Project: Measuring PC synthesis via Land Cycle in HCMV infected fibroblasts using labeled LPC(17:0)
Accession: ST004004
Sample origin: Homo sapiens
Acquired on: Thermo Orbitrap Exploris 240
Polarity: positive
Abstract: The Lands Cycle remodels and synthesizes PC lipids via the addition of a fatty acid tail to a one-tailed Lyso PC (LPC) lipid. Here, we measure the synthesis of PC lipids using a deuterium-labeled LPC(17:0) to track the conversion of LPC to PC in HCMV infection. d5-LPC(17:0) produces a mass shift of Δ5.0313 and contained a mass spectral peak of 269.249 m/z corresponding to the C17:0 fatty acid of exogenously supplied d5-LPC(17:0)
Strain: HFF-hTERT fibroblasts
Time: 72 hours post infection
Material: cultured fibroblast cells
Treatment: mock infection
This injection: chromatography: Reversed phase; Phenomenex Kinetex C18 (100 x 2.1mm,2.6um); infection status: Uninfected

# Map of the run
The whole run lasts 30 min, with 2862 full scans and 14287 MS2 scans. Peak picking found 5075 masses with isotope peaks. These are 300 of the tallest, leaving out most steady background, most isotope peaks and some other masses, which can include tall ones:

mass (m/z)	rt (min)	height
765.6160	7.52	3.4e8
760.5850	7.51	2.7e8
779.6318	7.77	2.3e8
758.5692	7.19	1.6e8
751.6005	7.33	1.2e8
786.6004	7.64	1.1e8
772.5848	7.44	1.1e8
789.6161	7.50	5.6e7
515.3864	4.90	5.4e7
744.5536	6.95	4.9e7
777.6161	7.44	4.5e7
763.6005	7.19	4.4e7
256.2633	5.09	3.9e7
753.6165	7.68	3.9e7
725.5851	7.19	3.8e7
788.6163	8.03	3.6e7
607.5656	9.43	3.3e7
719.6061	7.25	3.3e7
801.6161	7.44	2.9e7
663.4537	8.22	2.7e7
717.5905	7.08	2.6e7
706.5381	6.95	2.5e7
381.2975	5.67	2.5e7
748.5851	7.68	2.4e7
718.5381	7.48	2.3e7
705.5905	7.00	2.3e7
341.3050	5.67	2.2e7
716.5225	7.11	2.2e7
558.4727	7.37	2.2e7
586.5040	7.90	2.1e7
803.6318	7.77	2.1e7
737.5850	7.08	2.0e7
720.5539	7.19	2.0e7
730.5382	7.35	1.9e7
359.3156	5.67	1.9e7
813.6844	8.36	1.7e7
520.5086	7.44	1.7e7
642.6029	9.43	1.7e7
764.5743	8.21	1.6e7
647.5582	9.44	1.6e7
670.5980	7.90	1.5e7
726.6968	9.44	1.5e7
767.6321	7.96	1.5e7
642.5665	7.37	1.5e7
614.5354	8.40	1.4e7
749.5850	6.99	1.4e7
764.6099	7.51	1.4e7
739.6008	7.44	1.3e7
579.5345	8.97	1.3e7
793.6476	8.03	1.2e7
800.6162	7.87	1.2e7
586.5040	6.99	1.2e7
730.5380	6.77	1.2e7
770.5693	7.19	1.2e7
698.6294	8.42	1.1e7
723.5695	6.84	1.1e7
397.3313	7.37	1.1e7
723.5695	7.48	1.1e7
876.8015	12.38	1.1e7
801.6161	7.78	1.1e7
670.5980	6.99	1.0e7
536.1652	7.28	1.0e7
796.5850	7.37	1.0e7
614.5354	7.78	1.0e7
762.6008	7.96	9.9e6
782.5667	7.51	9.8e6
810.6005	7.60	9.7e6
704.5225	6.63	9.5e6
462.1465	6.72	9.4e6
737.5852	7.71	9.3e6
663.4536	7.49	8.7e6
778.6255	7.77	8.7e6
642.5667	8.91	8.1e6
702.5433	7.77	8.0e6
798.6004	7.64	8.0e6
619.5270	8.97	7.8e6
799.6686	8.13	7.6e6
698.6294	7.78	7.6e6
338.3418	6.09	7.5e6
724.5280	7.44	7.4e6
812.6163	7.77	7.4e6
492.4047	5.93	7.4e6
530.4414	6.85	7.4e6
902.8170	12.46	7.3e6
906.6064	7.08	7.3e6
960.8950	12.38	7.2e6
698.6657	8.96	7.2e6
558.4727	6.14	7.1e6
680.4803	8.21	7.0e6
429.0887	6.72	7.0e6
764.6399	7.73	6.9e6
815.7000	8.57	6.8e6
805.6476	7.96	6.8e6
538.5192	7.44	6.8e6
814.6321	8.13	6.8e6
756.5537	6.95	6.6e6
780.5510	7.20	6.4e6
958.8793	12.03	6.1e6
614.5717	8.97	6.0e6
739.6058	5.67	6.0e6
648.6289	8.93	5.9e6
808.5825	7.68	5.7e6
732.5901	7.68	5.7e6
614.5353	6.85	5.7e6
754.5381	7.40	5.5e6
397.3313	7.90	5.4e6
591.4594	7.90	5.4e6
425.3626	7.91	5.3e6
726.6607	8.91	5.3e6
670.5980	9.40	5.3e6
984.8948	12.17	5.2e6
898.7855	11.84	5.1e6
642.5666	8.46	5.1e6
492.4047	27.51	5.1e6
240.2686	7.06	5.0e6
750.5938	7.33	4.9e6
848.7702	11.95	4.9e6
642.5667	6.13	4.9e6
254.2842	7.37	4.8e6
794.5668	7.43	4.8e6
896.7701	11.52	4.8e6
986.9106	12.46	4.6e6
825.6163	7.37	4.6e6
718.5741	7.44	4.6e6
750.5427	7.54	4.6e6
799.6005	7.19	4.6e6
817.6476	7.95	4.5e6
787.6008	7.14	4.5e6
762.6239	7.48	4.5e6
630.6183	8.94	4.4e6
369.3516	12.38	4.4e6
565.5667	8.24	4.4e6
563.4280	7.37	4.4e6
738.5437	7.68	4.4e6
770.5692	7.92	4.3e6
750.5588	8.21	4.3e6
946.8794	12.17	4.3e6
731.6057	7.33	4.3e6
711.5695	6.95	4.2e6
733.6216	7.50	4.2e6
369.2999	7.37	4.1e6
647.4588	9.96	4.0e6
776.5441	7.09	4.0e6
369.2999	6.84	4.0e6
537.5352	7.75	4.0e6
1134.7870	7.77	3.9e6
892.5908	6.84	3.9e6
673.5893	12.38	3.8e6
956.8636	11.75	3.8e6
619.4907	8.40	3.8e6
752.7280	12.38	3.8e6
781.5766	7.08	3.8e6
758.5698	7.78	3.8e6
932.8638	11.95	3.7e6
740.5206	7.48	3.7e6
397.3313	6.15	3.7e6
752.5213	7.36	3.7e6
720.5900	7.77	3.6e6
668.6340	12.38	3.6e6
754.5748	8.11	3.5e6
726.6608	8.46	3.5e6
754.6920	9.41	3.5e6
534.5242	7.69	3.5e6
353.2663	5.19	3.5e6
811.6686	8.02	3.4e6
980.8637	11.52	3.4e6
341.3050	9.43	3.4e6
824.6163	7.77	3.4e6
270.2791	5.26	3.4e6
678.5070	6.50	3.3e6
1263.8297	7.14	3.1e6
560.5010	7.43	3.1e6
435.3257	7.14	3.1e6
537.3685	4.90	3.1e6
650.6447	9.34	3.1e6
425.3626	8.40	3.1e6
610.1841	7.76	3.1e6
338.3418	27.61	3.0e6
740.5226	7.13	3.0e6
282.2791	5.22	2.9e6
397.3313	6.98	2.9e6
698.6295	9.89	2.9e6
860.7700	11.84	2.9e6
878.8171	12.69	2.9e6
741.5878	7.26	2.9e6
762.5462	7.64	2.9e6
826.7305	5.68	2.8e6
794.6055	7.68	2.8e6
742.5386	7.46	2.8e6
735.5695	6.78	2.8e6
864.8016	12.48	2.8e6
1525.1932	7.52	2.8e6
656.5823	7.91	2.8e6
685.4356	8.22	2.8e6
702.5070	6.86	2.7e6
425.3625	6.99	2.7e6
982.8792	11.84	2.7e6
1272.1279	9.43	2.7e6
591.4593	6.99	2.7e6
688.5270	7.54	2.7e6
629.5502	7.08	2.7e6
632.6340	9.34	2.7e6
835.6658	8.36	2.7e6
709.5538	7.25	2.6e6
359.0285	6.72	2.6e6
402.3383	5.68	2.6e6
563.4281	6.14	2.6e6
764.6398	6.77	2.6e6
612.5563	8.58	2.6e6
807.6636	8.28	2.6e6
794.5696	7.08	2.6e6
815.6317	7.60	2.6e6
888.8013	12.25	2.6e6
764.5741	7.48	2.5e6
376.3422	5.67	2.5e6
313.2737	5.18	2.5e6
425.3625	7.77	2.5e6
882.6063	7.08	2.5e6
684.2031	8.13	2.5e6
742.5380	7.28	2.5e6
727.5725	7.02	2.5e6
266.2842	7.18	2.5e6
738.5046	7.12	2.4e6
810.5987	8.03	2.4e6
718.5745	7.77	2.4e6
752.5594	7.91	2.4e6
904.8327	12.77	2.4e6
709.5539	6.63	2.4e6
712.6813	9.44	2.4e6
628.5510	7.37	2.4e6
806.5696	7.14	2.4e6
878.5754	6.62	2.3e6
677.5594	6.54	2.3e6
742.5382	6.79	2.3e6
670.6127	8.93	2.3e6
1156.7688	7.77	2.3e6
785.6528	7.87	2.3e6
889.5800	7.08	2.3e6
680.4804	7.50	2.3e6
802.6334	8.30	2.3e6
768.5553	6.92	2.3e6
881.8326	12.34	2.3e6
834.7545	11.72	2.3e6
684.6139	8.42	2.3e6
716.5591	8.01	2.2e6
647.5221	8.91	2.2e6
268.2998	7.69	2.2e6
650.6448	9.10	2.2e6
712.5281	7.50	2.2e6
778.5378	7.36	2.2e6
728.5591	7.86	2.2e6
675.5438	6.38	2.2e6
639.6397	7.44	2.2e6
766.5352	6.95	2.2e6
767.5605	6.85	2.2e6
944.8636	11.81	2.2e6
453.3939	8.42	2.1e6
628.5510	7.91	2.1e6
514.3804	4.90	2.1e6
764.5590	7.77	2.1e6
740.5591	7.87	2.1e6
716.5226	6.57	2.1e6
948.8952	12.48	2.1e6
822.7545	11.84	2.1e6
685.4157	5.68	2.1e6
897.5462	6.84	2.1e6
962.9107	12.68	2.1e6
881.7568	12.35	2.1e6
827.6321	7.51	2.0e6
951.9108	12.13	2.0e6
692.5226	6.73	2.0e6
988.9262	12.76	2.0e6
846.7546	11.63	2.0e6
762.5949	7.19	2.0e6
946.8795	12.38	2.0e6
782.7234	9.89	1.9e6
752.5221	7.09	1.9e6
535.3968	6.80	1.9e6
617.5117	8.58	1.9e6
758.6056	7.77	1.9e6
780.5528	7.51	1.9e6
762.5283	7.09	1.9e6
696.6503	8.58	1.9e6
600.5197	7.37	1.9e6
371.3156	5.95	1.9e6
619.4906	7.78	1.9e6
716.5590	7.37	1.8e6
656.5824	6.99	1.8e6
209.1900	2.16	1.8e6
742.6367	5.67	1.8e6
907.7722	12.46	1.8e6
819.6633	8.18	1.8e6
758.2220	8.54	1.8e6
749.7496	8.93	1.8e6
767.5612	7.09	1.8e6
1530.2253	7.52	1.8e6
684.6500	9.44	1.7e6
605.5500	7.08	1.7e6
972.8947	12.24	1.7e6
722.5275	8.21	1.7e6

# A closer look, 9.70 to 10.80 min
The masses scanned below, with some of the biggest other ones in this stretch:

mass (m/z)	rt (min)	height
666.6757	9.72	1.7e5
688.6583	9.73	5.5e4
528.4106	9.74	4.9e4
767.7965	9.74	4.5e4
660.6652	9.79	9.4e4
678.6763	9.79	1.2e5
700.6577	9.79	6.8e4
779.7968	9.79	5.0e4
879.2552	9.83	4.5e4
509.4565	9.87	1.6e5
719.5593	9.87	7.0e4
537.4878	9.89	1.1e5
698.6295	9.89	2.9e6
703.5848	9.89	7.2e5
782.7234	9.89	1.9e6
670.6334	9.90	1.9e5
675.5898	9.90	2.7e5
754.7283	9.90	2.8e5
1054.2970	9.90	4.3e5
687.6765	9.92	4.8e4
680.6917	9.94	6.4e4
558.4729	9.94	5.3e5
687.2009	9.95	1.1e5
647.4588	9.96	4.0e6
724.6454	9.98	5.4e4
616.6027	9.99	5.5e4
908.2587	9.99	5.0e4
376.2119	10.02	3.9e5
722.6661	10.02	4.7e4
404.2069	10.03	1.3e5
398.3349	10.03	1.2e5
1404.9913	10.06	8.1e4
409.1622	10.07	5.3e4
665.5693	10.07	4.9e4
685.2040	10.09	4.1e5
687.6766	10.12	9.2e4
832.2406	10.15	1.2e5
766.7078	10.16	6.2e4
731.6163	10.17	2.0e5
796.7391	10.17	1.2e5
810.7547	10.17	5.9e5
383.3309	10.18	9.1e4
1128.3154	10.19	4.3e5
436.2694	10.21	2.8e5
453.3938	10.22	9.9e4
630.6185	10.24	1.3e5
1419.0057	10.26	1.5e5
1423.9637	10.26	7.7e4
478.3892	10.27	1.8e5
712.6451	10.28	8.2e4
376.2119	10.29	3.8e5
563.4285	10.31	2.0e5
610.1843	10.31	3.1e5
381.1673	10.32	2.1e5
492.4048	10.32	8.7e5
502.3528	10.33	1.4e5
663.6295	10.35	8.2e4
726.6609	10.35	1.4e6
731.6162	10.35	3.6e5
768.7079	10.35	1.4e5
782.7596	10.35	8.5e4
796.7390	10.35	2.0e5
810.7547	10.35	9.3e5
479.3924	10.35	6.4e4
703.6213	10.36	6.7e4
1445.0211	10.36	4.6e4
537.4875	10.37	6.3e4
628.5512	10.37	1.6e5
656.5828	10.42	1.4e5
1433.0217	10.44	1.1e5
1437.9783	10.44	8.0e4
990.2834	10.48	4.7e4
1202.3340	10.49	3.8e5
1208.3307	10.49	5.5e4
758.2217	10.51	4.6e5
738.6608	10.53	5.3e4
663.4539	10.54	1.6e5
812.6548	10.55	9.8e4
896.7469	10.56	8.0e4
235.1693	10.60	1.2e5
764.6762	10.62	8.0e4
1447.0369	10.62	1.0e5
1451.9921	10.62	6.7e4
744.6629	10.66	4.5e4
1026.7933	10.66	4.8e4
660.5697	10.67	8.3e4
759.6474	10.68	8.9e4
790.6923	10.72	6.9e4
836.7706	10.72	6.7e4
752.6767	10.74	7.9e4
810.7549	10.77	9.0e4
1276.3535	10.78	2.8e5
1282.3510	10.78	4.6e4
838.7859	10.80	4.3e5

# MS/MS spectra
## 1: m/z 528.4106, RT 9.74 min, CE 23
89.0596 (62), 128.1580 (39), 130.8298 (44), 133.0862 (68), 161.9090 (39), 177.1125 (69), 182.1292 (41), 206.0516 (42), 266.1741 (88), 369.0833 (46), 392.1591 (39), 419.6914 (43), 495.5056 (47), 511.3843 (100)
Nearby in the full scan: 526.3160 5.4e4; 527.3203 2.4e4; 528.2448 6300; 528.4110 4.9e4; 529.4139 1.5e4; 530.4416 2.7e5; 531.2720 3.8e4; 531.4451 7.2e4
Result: Ion formula probably C26H58NO9+. Estimated probability 0.79.
Peak assignments: 89.0596 = C4H9O2+; 133.0862 = C6H13O3+; 177.1125 = C8H17O4+; 266.1741 = C15H24NO3+; 511.3843 = C26H55O9+ loss of NH3

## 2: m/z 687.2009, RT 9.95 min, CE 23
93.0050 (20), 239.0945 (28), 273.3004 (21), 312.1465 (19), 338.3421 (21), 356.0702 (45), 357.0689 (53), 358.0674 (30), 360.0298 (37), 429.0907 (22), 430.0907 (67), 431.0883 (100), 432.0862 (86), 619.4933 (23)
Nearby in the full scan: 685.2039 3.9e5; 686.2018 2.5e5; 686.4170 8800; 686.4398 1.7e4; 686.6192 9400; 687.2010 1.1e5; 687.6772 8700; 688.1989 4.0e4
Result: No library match. Ranked ion formulas (unconfirmed): C25H40N2O18P+ 0.18.

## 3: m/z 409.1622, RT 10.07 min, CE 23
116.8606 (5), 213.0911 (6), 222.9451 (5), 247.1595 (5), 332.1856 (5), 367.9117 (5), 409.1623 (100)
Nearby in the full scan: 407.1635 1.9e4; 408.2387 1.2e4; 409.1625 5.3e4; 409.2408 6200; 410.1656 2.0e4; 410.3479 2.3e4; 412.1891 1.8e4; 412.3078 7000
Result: Ion formula probably C22H26NaO6+. Another ion of the same compound would help confirm this.

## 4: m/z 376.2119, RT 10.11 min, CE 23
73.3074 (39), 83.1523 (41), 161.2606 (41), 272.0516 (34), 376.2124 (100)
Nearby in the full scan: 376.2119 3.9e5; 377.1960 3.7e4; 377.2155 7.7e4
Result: Ion formula probably C21H30NO5+. A better scan would help confirm this. Some main peaks are unassigned, so the spectrum may be mixed.

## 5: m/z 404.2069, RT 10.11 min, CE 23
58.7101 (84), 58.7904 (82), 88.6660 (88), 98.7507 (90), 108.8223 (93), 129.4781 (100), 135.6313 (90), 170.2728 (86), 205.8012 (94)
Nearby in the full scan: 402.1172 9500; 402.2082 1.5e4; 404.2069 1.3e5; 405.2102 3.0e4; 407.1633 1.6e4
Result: Ion formula probably C22H30NO6+. A better scan would help confirm this. Some main peaks are unassigned, so the spectrum may be mixed.

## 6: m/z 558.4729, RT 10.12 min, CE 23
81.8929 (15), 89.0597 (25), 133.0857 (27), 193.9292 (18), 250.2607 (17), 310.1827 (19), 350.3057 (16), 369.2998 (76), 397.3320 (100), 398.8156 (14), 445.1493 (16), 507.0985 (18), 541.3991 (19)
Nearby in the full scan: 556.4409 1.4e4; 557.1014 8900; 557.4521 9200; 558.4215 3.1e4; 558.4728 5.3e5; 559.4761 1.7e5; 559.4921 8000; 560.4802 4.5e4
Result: Ion C32H64NO6+, likely [M+NH4]+ of C32H60O6; structure open. Estimated probability 0.93. Likely class: Glycerolipids. A better scan would help confirm this.
Peak assignments: 369.2998 = C22H41O4+; 397.3320 = C24H45O4+
Candidates for C32H60O6 [M+NH4]+, with the chance of each: 2,2-bis(octanoyloxymethyl)butyl decanoate, CCCCCCCCCC(=O)OCC(CC)(COC(=O)CCCCCCC)COC(=O)CCCCCCC, p=0.08; none of these, p=0.92

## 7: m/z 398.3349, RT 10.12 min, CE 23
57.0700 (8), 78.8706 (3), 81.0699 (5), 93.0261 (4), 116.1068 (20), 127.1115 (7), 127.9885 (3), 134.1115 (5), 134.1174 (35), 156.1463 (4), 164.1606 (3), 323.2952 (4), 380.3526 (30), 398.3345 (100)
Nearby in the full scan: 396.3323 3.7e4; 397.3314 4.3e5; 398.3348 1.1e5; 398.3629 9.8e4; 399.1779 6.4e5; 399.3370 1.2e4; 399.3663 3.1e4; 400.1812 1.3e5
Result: Composition C24H45O4+; not identified further. What was isolated is the M+1 isotope of that ion.

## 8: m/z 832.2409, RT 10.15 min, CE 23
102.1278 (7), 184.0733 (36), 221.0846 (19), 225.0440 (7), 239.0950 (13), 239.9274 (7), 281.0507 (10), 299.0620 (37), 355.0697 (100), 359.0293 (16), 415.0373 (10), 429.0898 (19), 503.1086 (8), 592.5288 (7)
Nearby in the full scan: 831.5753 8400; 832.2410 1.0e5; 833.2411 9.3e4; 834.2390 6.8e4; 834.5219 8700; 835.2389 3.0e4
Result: Likely siloxane background ion. Estimated probability 0.95.

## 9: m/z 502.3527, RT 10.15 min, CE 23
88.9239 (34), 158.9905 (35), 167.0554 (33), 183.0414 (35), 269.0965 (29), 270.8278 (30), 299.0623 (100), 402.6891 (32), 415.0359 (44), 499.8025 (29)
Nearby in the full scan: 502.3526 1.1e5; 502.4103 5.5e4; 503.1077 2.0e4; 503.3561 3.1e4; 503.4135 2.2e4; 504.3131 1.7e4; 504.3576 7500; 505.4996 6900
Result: Likely siloxane background ion. A better scan would help confirm this. Estimated probability 0.93.

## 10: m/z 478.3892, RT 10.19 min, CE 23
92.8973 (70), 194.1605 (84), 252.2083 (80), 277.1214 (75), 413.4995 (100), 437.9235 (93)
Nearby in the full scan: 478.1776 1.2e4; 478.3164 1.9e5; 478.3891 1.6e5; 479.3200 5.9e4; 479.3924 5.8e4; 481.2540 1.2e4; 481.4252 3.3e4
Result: Ion formula probably C29H52NO4+. A better scan would help confirm this. Some main peaks are unassigned, so the spectrum may be mixed. The spectrum may be mixed.

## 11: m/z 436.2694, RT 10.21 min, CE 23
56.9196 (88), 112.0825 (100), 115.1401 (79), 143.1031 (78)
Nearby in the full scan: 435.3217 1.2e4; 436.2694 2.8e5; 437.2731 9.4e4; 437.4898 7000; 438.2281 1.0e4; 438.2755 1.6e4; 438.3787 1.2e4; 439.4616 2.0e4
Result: Ion formula probably C24H38NO6+. A better scan would help confirm this. Some main peaks are unassigned, so the spectrum may be mixed.

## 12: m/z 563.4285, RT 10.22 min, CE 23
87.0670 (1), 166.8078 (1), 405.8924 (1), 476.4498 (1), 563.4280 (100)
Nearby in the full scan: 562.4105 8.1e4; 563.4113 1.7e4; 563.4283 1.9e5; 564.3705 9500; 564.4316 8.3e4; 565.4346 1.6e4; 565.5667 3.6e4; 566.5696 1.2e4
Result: Composition C32H60NaO6+; not identified further. Another ion of the same compound would help confirm this.

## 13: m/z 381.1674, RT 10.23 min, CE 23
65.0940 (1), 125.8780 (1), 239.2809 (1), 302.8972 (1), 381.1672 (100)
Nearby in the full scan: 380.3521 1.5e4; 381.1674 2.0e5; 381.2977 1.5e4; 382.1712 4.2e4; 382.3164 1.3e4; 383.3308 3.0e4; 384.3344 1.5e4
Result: Ion formula probably C21H26NaO5+. Another ion of the same compound would help confirm this.

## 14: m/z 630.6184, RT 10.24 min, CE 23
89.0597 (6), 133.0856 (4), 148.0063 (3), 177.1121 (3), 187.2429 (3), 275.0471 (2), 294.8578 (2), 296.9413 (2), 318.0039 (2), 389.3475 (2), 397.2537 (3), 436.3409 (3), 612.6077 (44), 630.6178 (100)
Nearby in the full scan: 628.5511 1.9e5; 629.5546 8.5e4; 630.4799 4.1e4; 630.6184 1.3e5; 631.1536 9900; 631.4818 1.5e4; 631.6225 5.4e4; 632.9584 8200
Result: Composition C42H80NO2+; not identified further. A better scan would help confirm this. Estimated probability 0.97.
Peak assignments: 612.6077 = C42H78NO+ loss of H2O; 630.6178 = precursor

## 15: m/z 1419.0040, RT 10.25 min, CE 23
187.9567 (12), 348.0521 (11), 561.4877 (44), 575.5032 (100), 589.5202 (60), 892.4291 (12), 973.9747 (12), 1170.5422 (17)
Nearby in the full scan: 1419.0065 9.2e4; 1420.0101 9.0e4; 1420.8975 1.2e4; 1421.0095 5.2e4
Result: Ion formula probably C77H146NO17P2+. A better scan would help confirm this. Some main peaks are unassigned, so the spectrum may be mixed.

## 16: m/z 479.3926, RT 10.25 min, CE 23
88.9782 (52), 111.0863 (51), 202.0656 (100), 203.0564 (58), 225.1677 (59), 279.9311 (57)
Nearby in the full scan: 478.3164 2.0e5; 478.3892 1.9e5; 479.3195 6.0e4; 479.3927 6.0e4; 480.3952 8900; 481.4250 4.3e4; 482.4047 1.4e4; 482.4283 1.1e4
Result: Composition C29H52NO4+; not identified further. What was isolated is the M+1 isotope of that ion. The spectrum may be mixed.

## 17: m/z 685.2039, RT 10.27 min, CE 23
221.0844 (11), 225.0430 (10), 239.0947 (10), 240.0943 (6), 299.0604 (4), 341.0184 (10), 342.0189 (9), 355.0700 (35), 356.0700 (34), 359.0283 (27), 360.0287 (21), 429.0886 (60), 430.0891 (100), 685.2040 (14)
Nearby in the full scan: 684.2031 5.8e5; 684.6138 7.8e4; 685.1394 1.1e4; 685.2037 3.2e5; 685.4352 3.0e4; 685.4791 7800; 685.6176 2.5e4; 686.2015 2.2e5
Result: Likely siloxane background ion. Estimated probability 0.95.

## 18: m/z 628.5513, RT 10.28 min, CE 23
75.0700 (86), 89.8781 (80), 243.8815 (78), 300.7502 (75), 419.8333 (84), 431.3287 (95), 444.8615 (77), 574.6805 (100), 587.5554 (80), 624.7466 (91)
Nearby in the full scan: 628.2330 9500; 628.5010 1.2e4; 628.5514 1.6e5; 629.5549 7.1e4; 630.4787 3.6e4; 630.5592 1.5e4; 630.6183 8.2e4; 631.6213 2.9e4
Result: Likely inorganic or metal-containing ion. Estimated probability 0.65.

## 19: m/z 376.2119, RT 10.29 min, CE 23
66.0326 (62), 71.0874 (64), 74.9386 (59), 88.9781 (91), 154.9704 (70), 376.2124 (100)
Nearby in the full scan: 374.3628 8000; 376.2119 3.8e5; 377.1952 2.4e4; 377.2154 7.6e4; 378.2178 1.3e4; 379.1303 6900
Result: Ion formula probably C21H30NO5+. A better scan would help confirm this. Some main peaks are unassigned, so the spectrum may be mixed.

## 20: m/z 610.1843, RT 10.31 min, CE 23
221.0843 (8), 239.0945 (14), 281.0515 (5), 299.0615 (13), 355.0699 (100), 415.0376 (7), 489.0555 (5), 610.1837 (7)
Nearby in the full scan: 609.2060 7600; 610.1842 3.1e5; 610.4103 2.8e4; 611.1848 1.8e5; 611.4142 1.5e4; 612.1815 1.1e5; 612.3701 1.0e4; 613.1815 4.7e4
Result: Likely siloxane background ion. Estimated probability 0.95.

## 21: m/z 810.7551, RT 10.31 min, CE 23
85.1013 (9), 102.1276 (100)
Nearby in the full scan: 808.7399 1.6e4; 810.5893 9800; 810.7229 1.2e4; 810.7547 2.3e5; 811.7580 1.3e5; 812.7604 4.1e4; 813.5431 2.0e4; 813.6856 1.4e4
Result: Ion formula probably C50H100NO6+. Estimated probability 0.89.
Peak assignments: 85.1013 = C6H13+

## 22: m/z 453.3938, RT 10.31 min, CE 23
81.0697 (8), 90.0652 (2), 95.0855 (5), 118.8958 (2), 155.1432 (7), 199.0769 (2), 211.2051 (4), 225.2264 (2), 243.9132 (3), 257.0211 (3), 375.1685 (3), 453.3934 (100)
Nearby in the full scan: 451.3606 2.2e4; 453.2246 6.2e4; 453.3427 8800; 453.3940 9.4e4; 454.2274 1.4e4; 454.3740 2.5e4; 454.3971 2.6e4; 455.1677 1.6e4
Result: Ion formula probably C28H53O4+. Estimated probability 0.85. Likely class: Glycerolipids.
Peak assignments: 81.0697 = C6H9+; 95.0855 = C7H11+; 155.1432 = C10H19O+; 211.2051 = C14H27O+; 453.3934 = precursor

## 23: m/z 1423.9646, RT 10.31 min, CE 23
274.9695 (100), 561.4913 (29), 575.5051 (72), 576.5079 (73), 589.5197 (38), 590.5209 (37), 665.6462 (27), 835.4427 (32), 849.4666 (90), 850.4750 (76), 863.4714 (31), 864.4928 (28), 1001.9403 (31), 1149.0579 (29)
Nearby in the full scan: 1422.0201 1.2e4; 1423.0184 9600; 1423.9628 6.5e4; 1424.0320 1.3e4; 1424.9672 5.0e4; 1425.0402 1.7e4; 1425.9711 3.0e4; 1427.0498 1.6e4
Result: Ion formula probably C77H142NaO17P2+. Another ion of the same compound would help confirm this. Some main peaks are unassigned, so the spectrum may be mixed.

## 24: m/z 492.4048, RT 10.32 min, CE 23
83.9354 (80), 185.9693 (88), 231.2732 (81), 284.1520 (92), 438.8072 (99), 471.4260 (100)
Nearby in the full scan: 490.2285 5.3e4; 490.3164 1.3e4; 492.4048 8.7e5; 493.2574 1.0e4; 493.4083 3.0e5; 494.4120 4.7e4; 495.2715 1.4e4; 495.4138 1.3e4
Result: Ion formula probably C30H54NO4+. A better scan would help confirm this. Some main peaks are unassigned, so the spectrum may be mixed.

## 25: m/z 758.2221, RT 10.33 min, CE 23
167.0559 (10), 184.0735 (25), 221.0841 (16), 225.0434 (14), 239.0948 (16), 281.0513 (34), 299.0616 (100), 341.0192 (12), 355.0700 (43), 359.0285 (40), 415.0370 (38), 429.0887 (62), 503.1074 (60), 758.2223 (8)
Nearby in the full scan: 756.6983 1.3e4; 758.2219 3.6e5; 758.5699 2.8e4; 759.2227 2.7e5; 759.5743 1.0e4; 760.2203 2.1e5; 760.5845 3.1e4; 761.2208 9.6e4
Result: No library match. Formula: undetermined.

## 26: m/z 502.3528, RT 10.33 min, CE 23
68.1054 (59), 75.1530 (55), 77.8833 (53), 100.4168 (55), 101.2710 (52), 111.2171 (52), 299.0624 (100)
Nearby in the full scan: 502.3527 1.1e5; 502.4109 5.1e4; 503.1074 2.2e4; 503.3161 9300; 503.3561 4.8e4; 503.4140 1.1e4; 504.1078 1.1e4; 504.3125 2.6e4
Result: Likely siloxane background ion. A better scan would help confirm this. Estimated probability 0.93.

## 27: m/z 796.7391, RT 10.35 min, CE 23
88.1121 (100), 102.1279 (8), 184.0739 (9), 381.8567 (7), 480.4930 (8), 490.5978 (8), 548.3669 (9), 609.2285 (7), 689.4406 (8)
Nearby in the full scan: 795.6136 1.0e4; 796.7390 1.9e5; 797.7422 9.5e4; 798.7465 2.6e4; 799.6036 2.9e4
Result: Ion formula probably C49H98NO6+. A better scan would help confirm this. Estimated probability 0.89.

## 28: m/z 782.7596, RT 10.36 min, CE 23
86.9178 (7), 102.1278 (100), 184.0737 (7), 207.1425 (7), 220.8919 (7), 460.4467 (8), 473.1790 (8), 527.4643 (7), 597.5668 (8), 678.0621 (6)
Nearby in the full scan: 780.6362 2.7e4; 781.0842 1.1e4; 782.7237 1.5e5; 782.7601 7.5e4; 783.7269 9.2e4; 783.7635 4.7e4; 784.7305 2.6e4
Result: Ion formula probably C49H100NO5+. A better scan would help confirm this. Estimated probability 0.73. The spectrum may be mixed.
Peak assignments: 102.1278 = C6H16N+

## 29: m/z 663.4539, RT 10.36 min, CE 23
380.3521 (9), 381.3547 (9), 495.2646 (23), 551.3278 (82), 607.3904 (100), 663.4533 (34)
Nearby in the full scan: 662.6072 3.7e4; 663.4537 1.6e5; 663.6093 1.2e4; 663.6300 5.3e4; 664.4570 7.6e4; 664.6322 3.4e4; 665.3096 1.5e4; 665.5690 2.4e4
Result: [M+H]+ of C42H63O4P, probably Tris(2,4-di-tert-butylphenyl)phosphate, CC(C)(C)c1ccc(OP(=O)(Oc2ccc(C(C)(C)C)cc2C(C)(C)C)Oc2ccc(C(C)(C)C)cc2C(C)(C)C)c(C(C)(C)C)c1. Estimated probability 0.78. Likely class: Organic phosphoric acids and derivatives.
Peak assignments: 495.2646 = C30H40O4P+; 551.3278 = C34H48O4P+; 607.3904 = C38H56O4P+ loss of C4H8; 663.4533 = precursor
Candidates for C42H63O4P [M+H]+, with the chance of each: Tris(2,4-di-tert-butylphenyl)phosphate, CC(C)(C)c1ccc(OP(=O)(Oc2ccc(C(C)(C)C)cc2C(C)(C)C)Oc2ccc(C(C)(C)C)cc2C(C)(C)C)c(C(C)(C)C)c1, p=0.78; none of these, p=0.22

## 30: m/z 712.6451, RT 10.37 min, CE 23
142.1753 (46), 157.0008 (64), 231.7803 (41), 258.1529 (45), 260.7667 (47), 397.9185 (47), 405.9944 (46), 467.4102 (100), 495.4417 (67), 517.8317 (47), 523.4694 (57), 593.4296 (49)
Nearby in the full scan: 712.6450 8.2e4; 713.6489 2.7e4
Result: Composition C43H86NO6+; not identified further. Some main peaks are unassigned, so the spectrum may be mixed.

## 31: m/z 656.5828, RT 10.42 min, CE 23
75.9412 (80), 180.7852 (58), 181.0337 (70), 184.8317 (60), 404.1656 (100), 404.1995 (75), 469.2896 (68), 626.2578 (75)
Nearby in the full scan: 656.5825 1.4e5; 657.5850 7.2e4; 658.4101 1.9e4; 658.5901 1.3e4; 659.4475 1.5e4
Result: Ion formula probably C39H78NO6+. A better scan would help confirm this. Some main peaks are unassigned, so the spectrum may be mixed.

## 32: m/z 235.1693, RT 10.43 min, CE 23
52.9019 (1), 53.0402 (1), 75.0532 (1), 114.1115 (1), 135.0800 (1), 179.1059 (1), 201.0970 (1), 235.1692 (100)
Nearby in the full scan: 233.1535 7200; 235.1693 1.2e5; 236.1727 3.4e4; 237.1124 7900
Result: Ion formula probably C15H23O2+.

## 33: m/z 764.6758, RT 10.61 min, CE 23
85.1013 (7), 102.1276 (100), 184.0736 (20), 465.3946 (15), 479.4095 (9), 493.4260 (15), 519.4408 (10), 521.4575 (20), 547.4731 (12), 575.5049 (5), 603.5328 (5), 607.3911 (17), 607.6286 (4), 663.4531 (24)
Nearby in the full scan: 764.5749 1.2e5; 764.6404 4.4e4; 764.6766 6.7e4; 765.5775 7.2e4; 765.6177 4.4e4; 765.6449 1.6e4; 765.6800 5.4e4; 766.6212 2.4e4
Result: Ion formula probably C47H90NO6+. Estimated probability 0.78. The spectrum may be mixed.
Peak assignments: 85.1013 = C6H13+; 465.3946 = C29H53O4+; 479.4095 = C30H55O4+; 493.4260 = C31H57O4+; 519.4408 = C33H59O4+; 521.4575 = C33H61O4+; 547.4731 = C35H63O4+; 575.5049 = C37H67O4+; 603.5328 = C39H71O4+

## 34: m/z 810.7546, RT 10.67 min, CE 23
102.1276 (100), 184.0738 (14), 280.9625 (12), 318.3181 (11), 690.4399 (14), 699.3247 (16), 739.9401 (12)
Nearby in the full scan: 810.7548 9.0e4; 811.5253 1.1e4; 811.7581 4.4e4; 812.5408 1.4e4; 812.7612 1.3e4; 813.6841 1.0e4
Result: Composition C50H100NO6+; not identified further. Estimated probability 0.91.
Peak assignments: 102.1276 = C6H16N+

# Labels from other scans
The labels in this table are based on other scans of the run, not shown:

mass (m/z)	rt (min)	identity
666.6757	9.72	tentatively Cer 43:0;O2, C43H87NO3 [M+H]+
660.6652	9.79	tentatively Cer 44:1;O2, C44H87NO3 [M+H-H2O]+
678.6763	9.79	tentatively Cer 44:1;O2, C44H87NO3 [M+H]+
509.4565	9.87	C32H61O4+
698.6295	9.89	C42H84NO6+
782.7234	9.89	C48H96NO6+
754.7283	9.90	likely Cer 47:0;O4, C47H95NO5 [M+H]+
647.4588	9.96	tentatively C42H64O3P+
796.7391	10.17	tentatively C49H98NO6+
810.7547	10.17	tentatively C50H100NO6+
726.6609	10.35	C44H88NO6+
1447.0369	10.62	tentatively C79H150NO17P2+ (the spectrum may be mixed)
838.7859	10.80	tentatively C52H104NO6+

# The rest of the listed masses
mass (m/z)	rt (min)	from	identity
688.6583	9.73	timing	probably [M+Na]+ of the molecule that gives 666.6757 (tentatively Cer 43:0;O2)
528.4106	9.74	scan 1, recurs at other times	tentatively C26H58NO9+ (perhaps background, or a peak's tail)
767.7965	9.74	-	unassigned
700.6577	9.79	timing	probably [M+Na]+ of the molecule that gives 678.6763 (tentatively Cer 44:1;O2)
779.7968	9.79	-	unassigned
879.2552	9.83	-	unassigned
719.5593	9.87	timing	probably [M+K]+ of the molecule that gives 698.6295 (C42H80O6)
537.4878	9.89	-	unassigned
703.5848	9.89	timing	probably [M+Na]+ of the molecule that gives 698.6295 (C42H80O6)
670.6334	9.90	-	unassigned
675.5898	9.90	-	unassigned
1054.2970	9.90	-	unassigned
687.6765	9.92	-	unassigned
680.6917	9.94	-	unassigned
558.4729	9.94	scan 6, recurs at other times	probably C32H60O6 [M+NH4]+ (perhaps background, or a peak's tail)
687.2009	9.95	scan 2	unassigned
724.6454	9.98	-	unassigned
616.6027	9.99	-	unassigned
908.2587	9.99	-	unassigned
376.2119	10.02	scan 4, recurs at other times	tentatively C21H30NO5+ (the spectrum may be mixed) (perhaps background, or a peak's tail)
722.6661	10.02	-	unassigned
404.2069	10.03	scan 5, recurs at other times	tentatively C22H30NO6+ (the spectrum may be mixed) (perhaps background, or a peak's tail)
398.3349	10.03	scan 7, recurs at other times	perhaps an isotope peak of C24H45O4+ (perhaps background, or a peak's tail)
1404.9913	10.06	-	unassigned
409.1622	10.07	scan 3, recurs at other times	tentatively C22H26NaO6+ (perhaps background, or a peak's tail)
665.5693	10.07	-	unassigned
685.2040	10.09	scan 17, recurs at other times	probably a siloxane background ion (perhaps background, or a peak's tail)
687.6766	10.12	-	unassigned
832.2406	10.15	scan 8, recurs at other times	probably a siloxane background ion (perhaps background, or a peak's tail)
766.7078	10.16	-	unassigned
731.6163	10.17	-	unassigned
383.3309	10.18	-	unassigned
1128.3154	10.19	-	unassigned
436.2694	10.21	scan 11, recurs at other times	tentatively C24H38NO6+ (the spectrum may be mixed) (perhaps background, or a peak's tail)
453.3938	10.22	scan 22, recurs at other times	tentatively C28H53O4+ (perhaps background, or a peak's tail)
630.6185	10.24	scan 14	probably C42H80NO2+
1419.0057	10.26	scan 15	tentatively C77H146NO17P2+ (the spectrum may be mixed)
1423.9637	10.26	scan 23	tentatively C77H142NaO17P2+ (the spectrum may be mixed)
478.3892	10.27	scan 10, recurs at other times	tentatively C29H52NO4+ (the spectrum may be mixed) (perhaps background, or a peak's tail)
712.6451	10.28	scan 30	probably C43H86NO6+ (the spectrum may be mixed)
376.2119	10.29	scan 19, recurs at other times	tentatively C21H30NO5+ (the spectrum may be mixed) (perhaps background, or a peak's tail)
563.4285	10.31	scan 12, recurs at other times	probably C32H60NaO6+ (perhaps background, or a peak's tail)
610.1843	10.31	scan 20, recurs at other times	probably a siloxane background ion (perhaps background, or a peak's tail)
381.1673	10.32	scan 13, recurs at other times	tentatively C21H26NaO5+ (perhaps background, or a peak's tail)
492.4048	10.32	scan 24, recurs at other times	tentatively C30H54NO4+ (the spectrum may be mixed) (perhaps background, or a peak's tail)
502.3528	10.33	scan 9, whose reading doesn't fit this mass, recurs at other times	unassigned (perhaps background, or a peak's tail)
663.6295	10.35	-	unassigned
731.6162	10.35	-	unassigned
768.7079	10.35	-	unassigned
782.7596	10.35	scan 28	tentatively C49H100NO5+ (the spectrum may be mixed)
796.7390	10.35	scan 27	tentatively C49H98NO6+
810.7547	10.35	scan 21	tentatively C50H100NO6+
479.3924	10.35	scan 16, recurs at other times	perhaps an isotope peak of C29H52NO4+ (perhaps background, or a peak's tail)
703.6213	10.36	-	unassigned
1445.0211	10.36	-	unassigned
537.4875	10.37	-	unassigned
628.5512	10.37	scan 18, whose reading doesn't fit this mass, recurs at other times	unassigned (perhaps background, or a peak's tail)
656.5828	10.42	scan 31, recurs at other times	tentatively C39H78NO6+ (the spectrum may be mixed) (perhaps background, or a peak's tail)
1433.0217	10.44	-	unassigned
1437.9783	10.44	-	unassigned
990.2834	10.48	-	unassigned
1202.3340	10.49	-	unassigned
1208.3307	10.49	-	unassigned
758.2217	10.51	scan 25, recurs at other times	unassigned (perhaps background, or a peak's tail)
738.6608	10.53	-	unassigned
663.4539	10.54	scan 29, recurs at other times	likely Tris(2,4-di-tert-butylphenyl)phosphate, C42H63O4P [M+H]+, usually a lab contaminant (perhaps background, or a peak's tail)
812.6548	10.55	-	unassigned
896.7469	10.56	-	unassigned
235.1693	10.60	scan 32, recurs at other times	tentatively C15H23O2+ (perhaps background, or a peak's tail)
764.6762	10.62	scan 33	tentatively C47H90NO6+ (the spectrum may be mixed)
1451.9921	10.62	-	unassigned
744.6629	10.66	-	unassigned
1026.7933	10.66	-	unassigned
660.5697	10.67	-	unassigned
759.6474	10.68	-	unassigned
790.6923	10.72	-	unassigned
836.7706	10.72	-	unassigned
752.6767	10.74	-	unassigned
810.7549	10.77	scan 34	C50H100NO6+
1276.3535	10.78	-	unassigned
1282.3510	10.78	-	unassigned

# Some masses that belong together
- At 9.72 min, 2 masses probably come from one molecule, tentatively Cer 43:0;O2 (C43H87NO3): 666.6757 [M+H]+ and 688.6583 [M+Na]+.
- At 9.79 min, 2 masses probably come from one molecule, tentatively Cer 44:1;O2 (C44H87NO3): 678.6763 [M+H]+ and 700.6577 [M+Na]+.
- At 9.89 min, 3 masses probably come from one molecule, C42H80O6: 698.6295 [M+NH4]+, 703.5848 [M+Na]+ and 719.5593 [M+K]+.